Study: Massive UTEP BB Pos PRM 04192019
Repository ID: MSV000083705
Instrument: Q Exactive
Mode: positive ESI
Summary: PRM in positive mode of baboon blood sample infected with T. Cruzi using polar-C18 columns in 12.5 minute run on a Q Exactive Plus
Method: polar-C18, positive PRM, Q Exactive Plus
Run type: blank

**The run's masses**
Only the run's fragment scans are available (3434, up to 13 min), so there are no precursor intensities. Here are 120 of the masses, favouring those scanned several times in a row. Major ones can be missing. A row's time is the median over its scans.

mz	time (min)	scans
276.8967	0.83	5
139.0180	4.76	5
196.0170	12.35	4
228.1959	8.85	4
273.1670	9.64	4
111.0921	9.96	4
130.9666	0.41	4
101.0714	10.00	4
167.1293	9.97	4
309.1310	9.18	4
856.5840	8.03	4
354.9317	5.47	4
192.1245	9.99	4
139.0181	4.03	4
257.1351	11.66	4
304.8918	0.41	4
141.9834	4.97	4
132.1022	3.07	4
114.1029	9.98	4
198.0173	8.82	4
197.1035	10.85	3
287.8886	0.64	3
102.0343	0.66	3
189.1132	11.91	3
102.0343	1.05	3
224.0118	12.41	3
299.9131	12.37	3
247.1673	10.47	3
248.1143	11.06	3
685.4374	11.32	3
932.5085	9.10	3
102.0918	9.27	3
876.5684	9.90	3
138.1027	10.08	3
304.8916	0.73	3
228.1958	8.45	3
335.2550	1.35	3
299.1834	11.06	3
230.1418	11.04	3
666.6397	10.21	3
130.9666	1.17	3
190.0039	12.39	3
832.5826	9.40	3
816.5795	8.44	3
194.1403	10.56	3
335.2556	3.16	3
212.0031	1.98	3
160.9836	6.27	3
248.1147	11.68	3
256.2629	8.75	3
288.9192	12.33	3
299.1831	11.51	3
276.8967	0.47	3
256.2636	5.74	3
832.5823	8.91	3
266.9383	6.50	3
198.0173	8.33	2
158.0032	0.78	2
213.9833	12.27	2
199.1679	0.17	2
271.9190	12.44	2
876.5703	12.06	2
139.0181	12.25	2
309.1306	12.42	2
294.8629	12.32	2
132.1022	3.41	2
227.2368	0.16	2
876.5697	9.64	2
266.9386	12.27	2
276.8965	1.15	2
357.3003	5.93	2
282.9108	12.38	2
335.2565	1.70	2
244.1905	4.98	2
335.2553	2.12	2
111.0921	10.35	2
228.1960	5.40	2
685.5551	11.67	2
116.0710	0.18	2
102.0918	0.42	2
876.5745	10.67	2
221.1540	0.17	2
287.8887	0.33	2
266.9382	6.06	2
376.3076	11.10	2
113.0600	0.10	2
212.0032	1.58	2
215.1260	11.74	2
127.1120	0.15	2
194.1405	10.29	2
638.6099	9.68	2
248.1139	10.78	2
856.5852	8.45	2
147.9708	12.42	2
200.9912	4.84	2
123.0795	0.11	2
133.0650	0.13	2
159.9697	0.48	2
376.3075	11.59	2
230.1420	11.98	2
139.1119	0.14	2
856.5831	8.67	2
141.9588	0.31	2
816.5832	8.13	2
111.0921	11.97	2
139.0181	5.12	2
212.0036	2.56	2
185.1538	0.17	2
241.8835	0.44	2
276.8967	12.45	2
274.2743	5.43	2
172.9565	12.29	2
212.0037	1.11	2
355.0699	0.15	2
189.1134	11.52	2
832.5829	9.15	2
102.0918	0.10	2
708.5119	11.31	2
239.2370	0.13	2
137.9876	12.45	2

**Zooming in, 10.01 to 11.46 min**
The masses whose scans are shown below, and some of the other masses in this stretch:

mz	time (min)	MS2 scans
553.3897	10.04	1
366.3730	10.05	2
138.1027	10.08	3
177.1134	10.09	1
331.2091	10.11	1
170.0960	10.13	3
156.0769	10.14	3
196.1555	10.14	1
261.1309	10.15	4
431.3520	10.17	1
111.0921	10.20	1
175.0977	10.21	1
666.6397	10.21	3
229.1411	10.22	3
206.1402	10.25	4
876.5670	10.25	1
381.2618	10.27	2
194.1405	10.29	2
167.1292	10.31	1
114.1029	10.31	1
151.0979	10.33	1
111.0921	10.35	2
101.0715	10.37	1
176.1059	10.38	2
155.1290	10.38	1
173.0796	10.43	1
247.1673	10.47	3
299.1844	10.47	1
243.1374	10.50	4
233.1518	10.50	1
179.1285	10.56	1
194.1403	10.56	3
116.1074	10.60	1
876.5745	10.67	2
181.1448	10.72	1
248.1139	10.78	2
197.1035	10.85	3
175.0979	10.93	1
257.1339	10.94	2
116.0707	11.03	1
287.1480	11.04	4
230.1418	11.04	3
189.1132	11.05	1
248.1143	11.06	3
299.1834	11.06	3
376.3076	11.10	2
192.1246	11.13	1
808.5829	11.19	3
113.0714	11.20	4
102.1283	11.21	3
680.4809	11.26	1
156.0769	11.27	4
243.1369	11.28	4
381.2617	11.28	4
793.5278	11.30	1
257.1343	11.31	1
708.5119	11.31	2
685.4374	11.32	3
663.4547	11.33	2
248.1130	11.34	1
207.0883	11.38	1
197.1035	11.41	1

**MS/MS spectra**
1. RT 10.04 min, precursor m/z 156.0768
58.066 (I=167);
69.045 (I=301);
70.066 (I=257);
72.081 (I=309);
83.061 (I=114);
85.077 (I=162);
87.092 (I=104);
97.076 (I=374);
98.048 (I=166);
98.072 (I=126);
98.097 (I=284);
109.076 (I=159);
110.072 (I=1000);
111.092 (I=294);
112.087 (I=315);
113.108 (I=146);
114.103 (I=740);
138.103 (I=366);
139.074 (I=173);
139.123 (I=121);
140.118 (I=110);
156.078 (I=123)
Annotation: Tentatively histidine, NC(Cc1c[nH]cn1)C(=O)O (C6H9N3O2, [M+H]+).
Peak assignments: m/z 58.066 C3H8N+; m/z 69.045 C3H5N2+; m/z 70.066 C4H8N+; m/z 72.081 C4H10N+; m/z 83.061 C4H7N2+; m/z 85.077 C4H9N2+; m/z 97.076 C5H9N2+; m/z 98.072 C4H8N3+; m/z 110.072 C5H8N3+; m/z 112.087 C5H10N3+; m/z 139.074 C6H9N3O+•; m/z 156.078 C6H10N3O2+ precursor
Structure candidates for C6H9N3O2 [M+H]+, most likely first: histidine, NC(Cc1c[nH]cn1)C(=O)O, p=62%; none of these, p=38%

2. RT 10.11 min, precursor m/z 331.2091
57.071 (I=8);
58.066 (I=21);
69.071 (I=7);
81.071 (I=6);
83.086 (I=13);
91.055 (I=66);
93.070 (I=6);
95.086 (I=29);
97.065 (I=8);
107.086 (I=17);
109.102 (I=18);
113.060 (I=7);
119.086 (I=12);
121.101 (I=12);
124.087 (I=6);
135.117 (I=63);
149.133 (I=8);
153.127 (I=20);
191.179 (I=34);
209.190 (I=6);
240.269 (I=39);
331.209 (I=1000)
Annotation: Fragments with one fitting formula: 149.133 C11H17+, 135.117 C10H15+, 124.087 C6H10N3+, 121.101 C9H13+, 119.086 C9H11+, 109.102 C8H13+, 107.086 C8H11+, 95.086 C7H11+, 93.070 C7H9+, 91.055 C7H7+, 83.086 C6H11+, 81.071 C6H9+, 69.071 C5H9+, 58.066 C3H8N+, 57.071 C4H9+. Often a marker: 91.055 (benzyl or tropylium); isomers are possible.

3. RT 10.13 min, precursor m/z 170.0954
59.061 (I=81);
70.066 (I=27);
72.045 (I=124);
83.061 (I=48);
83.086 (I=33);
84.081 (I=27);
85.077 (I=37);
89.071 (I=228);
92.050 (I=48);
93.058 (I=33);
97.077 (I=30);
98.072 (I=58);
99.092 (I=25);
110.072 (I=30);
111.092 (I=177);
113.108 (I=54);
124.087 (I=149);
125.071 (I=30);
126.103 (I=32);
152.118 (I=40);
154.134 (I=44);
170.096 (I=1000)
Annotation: Ion formula probably C12H12N+.

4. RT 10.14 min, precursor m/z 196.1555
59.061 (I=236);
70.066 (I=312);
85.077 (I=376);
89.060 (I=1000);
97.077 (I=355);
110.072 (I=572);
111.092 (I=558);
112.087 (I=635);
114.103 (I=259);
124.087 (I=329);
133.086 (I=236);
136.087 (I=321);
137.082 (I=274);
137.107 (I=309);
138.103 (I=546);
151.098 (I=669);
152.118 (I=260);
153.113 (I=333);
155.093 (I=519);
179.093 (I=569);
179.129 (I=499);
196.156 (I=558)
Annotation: The ion is C9H18N5+. This ion alone may not settle the call.
Peak assignments: m/z 59.061 C2H7N2+; m/z 70.066 C4H8N+; m/z 85.077 C4H9N2+; m/z 97.077 C5H9N2+; m/z 110.072 C5H8N3+; m/z 111.092 C6H11N2+; m/z 112.087 C5H10N3+; m/z 114.103 C5H12N3+; m/z 124.087 C6H10N3+; m/z 136.087 C7H10N3+; m/z 137.082 C6H9N4+; m/z 137.107 C8H13N2+; m/z 138.103 C7H12N3+; m/z 151.098 C7H11N4+; m/z 152.118 C8H14N3+; m/z 153.113 C7H13N4+; m/z 179.129 C9H15N4+; m/z 196.156 C9H18N5+ precursor

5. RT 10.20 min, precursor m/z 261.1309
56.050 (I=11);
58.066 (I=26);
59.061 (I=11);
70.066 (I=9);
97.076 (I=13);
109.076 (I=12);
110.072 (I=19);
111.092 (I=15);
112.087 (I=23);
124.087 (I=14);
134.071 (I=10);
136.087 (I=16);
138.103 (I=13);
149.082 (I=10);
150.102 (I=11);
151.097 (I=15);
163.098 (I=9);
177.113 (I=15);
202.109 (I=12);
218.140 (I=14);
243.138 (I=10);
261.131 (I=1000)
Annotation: Fragments with one fitting formula: 150.102 C8H12N3+, 136.087 C7H10N3+, 134.071 C7H8N3+, 111.092 C6H11N2+, 109.076 C6H9N2+, 97.076 C5H9N2+, 59.061 C2H7N2+, 58.066 C3H8N+, 56.050 C3H6N+.

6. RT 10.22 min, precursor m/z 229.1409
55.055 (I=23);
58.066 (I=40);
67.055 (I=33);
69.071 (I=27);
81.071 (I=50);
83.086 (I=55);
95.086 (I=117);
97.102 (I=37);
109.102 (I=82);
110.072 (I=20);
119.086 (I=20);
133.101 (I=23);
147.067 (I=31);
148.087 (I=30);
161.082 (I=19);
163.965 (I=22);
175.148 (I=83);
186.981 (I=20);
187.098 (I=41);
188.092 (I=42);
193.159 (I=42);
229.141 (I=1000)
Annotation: Fragments with one fitting formula: 148.087 C8H10N3+.

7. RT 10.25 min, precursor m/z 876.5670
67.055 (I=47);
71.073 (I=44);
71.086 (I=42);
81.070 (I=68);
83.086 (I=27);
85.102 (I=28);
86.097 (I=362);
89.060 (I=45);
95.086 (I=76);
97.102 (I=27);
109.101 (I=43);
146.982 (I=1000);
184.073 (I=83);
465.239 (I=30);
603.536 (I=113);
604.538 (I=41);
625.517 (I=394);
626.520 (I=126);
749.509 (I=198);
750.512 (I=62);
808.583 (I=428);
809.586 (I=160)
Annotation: Fragments with one fitting formula: 95.086 C7H11+, 86.097 C5H12N+, 81.070 C6H9+.

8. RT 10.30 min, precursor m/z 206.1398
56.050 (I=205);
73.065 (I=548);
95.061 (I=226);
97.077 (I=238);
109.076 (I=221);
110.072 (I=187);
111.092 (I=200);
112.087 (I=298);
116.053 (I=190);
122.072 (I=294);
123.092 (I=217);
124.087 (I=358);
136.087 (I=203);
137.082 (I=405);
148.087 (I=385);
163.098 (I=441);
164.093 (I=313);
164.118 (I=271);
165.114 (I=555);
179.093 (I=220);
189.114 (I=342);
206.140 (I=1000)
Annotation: Ion formula probably C10H16N5+.
Peak assignments: m/z 56.050 C3H6N+; m/z 95.061 C5H7N2+; m/z 97.077 C5H9N2+; m/z 109.076 C6H9N2+; m/z 110.072 C5H8N3+; m/z 111.092 C6H11N2+; m/z 112.087 C5H10N3+; m/z 122.072 C6H8N3+; m/z 123.092 C7H11N2+; m/z 124.087 C6H10N3+; m/z 136.087 C7H10N3+; m/z 137.082 C6H9N4+; m/z 148.087 C8H10N3+; m/z 163.098 C8H11N4+; m/z 164.093 C7H10N5+; m/z 164.118 C9H14N3+; m/z 165.114 C8H13N4+; m/z 189.114 C10H13N4+; m/z 206.140 C10H16N5+ precursor

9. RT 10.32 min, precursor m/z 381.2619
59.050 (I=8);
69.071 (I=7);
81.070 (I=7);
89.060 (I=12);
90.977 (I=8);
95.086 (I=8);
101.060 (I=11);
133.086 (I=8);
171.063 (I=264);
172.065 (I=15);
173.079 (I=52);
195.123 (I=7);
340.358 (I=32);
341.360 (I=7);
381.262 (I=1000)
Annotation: Ion formula probably C20H38NaO5+.
Peak assignments: m/z 101.060 C5H9O2+; m/z 171.063 C6H12NaO4+; m/z 173.079 C6H14NaO4+; m/z 381.262 C20H38NaO5+ precursor

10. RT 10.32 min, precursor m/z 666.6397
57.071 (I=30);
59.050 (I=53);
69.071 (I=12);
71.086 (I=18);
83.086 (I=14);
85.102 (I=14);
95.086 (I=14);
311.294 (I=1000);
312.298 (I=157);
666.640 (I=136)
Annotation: Tentatively dimethylbis[2-(octadecanoyloxy)ethyl]azanium, CCCCCCCCCCCCCCCCCC(=O)OCC[N+](C)(C)CCOC(=O)CCCCCCCCCCCCCCCCC or a related isomer (C42H84NO4, [M]+). Class: Fatty Acyls.
Peak assignments: m/z 59.050 C3H7O+; m/z 311.294 C20H39O2+; m/z 666.640 C42H84NO4+ precursor

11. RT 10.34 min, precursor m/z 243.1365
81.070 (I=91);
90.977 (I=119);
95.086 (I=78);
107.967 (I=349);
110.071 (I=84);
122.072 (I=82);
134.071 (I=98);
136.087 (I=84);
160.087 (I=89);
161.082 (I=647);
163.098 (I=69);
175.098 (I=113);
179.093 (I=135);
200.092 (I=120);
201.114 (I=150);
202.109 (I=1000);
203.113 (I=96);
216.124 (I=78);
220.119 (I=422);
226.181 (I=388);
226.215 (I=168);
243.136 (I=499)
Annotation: Ion formula probably C12H15N6+. This ion alone may not settle the call.
Peak assignments: m/z 81.070 C6H9+; m/z 95.086 C7H11+; m/z 110.071 C5H8N3+; m/z 122.072 C6H8N3+; m/z 134.071 C7H8N3+; m/z 136.087 C7H10N3+; m/z 160.087 C9H10N3+; m/z 161.082 C8H9N4+; m/z 163.098 C8H11N4+; m/z 175.098 C9H11N4+; m/z 200.092 C10H10N5+; m/z 201.114 C11H13N4+; m/z 202.109 C10H12N5+; m/z 216.124 C11H14N5+; m/z 243.136 C12H15N6+ precursor

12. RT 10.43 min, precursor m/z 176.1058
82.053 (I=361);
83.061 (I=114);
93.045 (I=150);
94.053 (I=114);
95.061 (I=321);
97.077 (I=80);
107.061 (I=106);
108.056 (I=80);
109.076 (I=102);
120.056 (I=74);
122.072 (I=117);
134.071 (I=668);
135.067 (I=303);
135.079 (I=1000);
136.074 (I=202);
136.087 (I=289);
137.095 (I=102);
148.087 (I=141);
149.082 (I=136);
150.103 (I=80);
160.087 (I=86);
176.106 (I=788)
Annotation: Fragments with one fitting formula: 160.087 C9H10N3+, 148.087 C8H10N3+, 136.087 C7H10N3+, 134.071 C7H8N3+, 109.076 C6H9N2+, 107.061 C6H7N2+.

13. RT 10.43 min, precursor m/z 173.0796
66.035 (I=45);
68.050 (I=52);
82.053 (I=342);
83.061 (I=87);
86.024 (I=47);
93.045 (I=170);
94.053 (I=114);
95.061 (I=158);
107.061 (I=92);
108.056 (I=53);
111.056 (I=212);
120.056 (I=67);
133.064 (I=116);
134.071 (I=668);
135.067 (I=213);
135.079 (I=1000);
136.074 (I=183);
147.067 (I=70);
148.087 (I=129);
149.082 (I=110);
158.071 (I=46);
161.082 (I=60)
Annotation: Ion C9H9N4+, likely [M+H]+ of C9H8N4; structure open.
Peak assignments: m/z 66.035 C4H4N+; m/z 68.050 C4H6N+; m/z 93.045 C5H5N2+; m/z 94.053 C5H6N2+•; m/z 95.061 C5H7N2+; m/z 107.061 C6H7N2+; m/z 108.056 C5H6N3+; m/z 120.056 C6H6N3+; m/z 133.064 C7H7N3+•; m/z 134.071 C7H8N3+; m/z 135.067 C6H7N4+; m/z 147.067 C7H7N4+

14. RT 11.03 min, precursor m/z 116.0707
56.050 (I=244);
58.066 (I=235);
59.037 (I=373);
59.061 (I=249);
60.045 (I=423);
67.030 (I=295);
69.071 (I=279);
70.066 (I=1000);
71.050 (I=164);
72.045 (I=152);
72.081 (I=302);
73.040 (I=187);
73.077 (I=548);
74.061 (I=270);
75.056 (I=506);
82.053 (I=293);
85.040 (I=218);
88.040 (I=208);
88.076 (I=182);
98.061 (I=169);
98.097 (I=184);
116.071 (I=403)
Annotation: Tentatively Proline, O=C(O)C1CCCN1 (C5H9NO2, [M+H]+).
Peak assignments: m/z 56.050 C3H6N+; m/z 58.066 C3H8N+; m/z 60.045 C2H6NO+; m/z 70.066 C4H8N+; m/z 71.050 C4H7O+; m/z 72.045 C3H6NO+; m/z 72.081 C4H10N+; m/z 74.061 C3H8NO+; m/z 88.040 C3H6NO2+; m/z 88.076 C4H10NO+; m/z 98.061 C5H8NO+; m/z 116.071 C5H10NO2+ precursor
Structure candidates for C5H9NO2 [M+H]+, most likely first: Proline, O=C(O)C1CCCN1, p=62%; 2-(prop-1-enylamino)acetic acid, CC=CNCC(=O)O, p=5%; none of these, p=33%

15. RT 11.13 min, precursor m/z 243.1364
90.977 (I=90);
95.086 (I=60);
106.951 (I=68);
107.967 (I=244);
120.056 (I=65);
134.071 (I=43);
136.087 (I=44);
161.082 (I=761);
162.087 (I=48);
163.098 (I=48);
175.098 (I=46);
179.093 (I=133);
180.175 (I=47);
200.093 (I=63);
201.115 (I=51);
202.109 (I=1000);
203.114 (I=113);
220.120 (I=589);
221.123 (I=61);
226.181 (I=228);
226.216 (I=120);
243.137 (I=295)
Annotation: Ion formula probably C12H15N6+. This ion alone may not settle the call.
Peak assignments: m/z 95.086 C7H11+; m/z 120.056 C6H6N3+; m/z 134.071 C7H8N3+; m/z 136.087 C7H10N3+; m/z 161.082 C8H9N4+; m/z 163.098 C8H11N4+; m/z 175.098 C9H11N4+; m/z 200.093 C10H10N5+; m/z 201.115 C11H13N4+; m/z 202.109 C10H12N5+; m/z 243.137 C12H15N6+ precursor

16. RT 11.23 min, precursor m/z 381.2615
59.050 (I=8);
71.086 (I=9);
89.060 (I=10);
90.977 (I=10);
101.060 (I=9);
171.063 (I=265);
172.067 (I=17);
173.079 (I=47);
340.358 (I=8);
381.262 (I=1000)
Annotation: Ion formula probably C20H38NaO5+.
Peak assignments: m/z 171.063 C6H12NaO4+; m/z 173.079 C6H14NaO4+; m/z 381.262 C20H38NaO5+ precursor

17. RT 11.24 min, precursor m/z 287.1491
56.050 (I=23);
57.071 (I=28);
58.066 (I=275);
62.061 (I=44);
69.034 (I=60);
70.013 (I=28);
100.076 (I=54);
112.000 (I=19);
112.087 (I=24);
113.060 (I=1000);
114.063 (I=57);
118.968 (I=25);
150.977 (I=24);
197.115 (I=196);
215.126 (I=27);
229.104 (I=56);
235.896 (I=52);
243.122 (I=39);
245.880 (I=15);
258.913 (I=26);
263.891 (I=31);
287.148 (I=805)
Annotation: Fragments with one fitting formula: 69.034 C4H5O+, 58.066 C3H8N+.

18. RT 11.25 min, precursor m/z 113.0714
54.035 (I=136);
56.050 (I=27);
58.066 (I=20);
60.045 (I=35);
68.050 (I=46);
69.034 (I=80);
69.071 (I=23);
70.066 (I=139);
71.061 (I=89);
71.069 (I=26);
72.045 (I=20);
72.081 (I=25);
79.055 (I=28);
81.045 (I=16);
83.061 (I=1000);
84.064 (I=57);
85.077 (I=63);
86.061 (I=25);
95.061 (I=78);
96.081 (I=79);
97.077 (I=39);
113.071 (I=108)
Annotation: Ion C5H9N2O+, likely [M+H]+ of C5H8N2O; structure open.
Peak assignments: m/z 54.035 C3H4N+; m/z 68.050 C4H6N+; m/z 69.034 C4H5O+; m/z 70.066 C4H8N+; m/z 71.061 C3H7N2+; m/z 83.061 C4H7N2+; m/z 85.077 C4H9N2+; m/z 95.061 C5H7N2+; m/z 113.071 C5H9N2O+ precursor

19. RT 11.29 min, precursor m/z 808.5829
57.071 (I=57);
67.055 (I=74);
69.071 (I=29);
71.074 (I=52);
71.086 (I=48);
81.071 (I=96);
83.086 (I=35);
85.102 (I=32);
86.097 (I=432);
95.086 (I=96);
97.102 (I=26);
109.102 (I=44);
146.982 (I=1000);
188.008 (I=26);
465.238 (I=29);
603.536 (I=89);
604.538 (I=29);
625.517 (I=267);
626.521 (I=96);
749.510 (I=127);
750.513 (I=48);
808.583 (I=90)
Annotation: Ion C44H84NNaO8P+, likely [M+Na]+ of C44H84NO8P; structure open. Class: Glycerophospholipids.
Peak assignments: m/z 57.071 C4H9+; m/z 67.055 C5H7+; m/z 71.086 C5H11+; m/z 81.071 C6H9+; m/z 86.097 C5H12N+; m/z 95.086 C7H11+; m/z 109.102 C8H13+; m/z 146.982 C2H5NaO4P+; m/z 749.510 C41H75NaO8P+; m/z 808.583 C44H84NNaO8P+ precursor

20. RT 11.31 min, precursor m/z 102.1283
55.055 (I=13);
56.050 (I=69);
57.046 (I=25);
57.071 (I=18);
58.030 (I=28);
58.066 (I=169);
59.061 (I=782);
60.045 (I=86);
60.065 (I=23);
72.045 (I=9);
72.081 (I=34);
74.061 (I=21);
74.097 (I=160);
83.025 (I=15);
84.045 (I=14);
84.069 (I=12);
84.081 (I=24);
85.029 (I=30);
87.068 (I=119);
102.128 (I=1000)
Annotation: The ion is C6H16N+.

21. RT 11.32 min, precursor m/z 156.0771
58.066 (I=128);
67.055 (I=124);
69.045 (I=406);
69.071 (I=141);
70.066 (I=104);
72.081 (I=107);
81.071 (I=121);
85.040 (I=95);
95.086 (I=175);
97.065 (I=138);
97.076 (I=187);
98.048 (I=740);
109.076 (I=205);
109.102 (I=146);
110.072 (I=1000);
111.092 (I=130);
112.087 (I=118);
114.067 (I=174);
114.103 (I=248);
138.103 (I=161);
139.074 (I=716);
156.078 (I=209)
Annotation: [M+H]+ of C6H9N3O2, probably histidine, NC(Cc1c[nH]cn1)C(=O)O.
Peak assignments: m/z 58.066 C3H8N+; m/z 67.055 C5H7+; m/z 69.045 C3H5N2+; m/z 69.071 C5H9+; m/z 70.066 C4H8N+; m/z 72.081 C4H10N+; m/z 85.040 C3H5N2O+; m/z 97.076 C5H9N2+; m/z 110.072 C5H8N3+ histidine immonium; m/z 112.087 C5H10N3+; m/z 114.067 C4H8N3O+; m/z 139.074 C6H9N3O+•; m/z 156.078 C6H10N3O2+ precursor
Structure candidates for C6H9N3O2 [M+H]+, most likely first: histidine, NC(Cc1c[nH]cn1)C(=O)O, p=75%; none of these, p=25%

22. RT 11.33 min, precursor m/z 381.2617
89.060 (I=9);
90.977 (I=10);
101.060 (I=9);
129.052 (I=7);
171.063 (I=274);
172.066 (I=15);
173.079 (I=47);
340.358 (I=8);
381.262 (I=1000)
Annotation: Ion formula probably C20H38NaO5+.
Peak assignments: m/z 171.063 C6H12NaO4+; m/z 173.079 C6H14NaO4+; m/z 381.262 C20H38NaO5+ precursor

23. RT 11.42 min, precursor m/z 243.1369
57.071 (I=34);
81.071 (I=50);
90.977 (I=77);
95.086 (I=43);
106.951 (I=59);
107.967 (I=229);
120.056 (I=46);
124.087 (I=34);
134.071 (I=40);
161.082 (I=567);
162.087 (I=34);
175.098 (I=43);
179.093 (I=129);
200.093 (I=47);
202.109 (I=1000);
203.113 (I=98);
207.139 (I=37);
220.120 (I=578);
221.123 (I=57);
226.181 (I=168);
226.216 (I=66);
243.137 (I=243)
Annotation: Ion formula probably C12H15N6+. This ion alone may not settle the call.
Peak assignments: m/z 81.071 C6H9+; m/z 95.086 C7H11+; m/z 120.056 C6H6N3+; m/z 134.071 C7H8N3+; m/z 161.082 C8H9N4+; m/z 175.098 C9H11N4+; m/z 200.093 C10H10N5+; m/z 202.109 C10H12N5+; m/z 243.137 C12H15N6+ precursor

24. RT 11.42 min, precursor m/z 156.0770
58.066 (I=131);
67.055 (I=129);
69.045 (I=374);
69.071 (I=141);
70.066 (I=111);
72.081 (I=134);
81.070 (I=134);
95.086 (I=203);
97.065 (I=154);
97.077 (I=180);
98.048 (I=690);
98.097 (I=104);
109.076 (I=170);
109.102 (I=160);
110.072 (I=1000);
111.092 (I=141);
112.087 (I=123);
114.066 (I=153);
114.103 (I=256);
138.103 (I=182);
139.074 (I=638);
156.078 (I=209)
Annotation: [M+H]+ of C6H9N3O2, probably histidine, NC(Cc1c[nH]cn1)C(=O)O.
Peak assignments: m/z 58.066 C3H8N+; m/z 67.055 C5H7+; m/z 69.045 C3H5N2+; m/z 69.071 C5H9+; m/z 70.066 C4H8N+; m/z 72.081 C4H10N+; m/z 97.077 C5H9N2+; m/z 110.072 C5H8N3+ histidine immonium; m/z 112.087 C5H10N3+; m/z 114.066 C4H8N3O+; m/z 139.074 C6H9N3O+•; m/z 156.078 C6H10N3O2+ precursor
Structure candidates for C6H9N3O2 [M+H]+, most likely first: histidine, NC(Cc1c[nH]cn1)C(=O)O, p=75%; none of these, p=25%

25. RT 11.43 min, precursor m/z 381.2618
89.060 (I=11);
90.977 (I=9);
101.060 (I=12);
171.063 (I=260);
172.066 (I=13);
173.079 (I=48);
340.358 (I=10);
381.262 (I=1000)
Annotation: Ion formula probably C20H38NaO5+.
Peak assignments: m/z 101.060 C5H9O2+; m/z 171.063 C6H12NaO4+; m/z 173.079 C6H14NaO4+; m/z 381.262 C20H38NaO5+ precursor

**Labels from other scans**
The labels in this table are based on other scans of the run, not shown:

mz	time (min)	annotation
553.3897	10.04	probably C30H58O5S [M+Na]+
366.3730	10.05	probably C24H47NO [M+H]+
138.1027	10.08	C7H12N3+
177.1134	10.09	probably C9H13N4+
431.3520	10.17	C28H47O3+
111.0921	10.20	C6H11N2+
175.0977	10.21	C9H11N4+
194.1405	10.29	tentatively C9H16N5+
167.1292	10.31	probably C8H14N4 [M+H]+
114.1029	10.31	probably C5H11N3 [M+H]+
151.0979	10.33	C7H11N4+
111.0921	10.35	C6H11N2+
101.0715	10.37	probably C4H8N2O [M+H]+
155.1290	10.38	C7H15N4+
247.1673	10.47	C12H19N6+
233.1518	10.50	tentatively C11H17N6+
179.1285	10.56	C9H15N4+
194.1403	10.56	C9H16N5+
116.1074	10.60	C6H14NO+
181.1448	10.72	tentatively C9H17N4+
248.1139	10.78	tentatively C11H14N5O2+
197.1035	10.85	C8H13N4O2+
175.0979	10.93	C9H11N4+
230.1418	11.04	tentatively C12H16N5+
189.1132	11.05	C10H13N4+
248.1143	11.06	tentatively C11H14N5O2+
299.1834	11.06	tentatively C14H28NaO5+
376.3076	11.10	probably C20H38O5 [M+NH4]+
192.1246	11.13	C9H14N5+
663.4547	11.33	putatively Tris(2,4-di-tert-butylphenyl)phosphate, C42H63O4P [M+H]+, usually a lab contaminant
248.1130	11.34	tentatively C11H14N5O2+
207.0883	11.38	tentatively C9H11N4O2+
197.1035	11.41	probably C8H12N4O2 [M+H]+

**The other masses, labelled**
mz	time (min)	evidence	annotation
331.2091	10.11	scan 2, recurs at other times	not assigned (perhaps background, or a peak's tail)
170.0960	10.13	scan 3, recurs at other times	tentatively C12H12N+ (perhaps background, or a peak's tail)
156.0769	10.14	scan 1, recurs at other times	tentatively histidine, C6H9N3O2 [M+H]+ (perhaps background, or a peak's tail)
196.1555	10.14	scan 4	probably C9H18N5+
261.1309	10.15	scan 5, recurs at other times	not assigned (perhaps background, or a peak's tail)
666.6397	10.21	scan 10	tentatively dimethylbis[2-(octadecanoyloxy)ethyl]azanium or an isomer, C42H84NO4 [M]+, usually a lab contaminant
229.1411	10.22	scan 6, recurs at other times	not assigned (perhaps background, or a peak's tail)
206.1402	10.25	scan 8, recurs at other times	tentatively C10H16N5+ (perhaps background, or a peak's tail)
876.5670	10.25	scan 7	not assigned
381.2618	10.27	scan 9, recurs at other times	tentatively C20H38NaO5+ (perhaps background, or a peak's tail)
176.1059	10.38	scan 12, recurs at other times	not assigned (perhaps background, or a peak's tail)
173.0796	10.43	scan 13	probably C9H8N4 [M+H]+
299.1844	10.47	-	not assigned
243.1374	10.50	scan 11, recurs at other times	tentatively C12H15N6+ (perhaps background, or a peak's tail)
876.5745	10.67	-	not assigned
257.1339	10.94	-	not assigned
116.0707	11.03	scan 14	tentatively Proline, C5H9NO2 [M+H]+
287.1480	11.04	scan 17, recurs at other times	not assigned (perhaps background, or a peak's tail)
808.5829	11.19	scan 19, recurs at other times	probably C44H84NO8P [M+Na]+ (perhaps background, or a peak's tail)
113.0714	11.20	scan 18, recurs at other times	probably C5H8N2O [M+H]+ (perhaps background, or a peak's tail)
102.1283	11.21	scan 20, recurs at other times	probably C6H16N+ (perhaps background, or a peak's tail)
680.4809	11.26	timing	probably [M+NH4]+ of the molecule that gives 663.4547 (putatively Tris(2,4-di-tert-butylphenyl)phosphate), usually a lab contaminant
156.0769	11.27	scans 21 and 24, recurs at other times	likely histidine, C6H9N3O2 [M+H]+ (perhaps background, or a peak's tail)
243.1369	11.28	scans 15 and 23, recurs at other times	tentatively C12H15N6+ (perhaps background, or a peak's tail)
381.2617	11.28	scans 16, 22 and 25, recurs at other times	tentatively C20H38NaO5+ (perhaps background, or a peak's tail)
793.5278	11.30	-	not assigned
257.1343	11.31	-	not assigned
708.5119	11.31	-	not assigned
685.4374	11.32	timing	probably [M+Na]+ of the molecule that gives 663.4547 (putatively Tris(2,4-di-tert-butylphenyl)phosphate), usually a lab contaminant

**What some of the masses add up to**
- At 11.33 min, 3 masses probably come from one molecule, putatively Tris(2,4-di-tert-butylphenyl)phosphate (C42H63O4P), usually a lab contaminant: 663.4547 [M+H]+, 685.4374 [M+Na]+ and 680.4809 [M+NH4]+.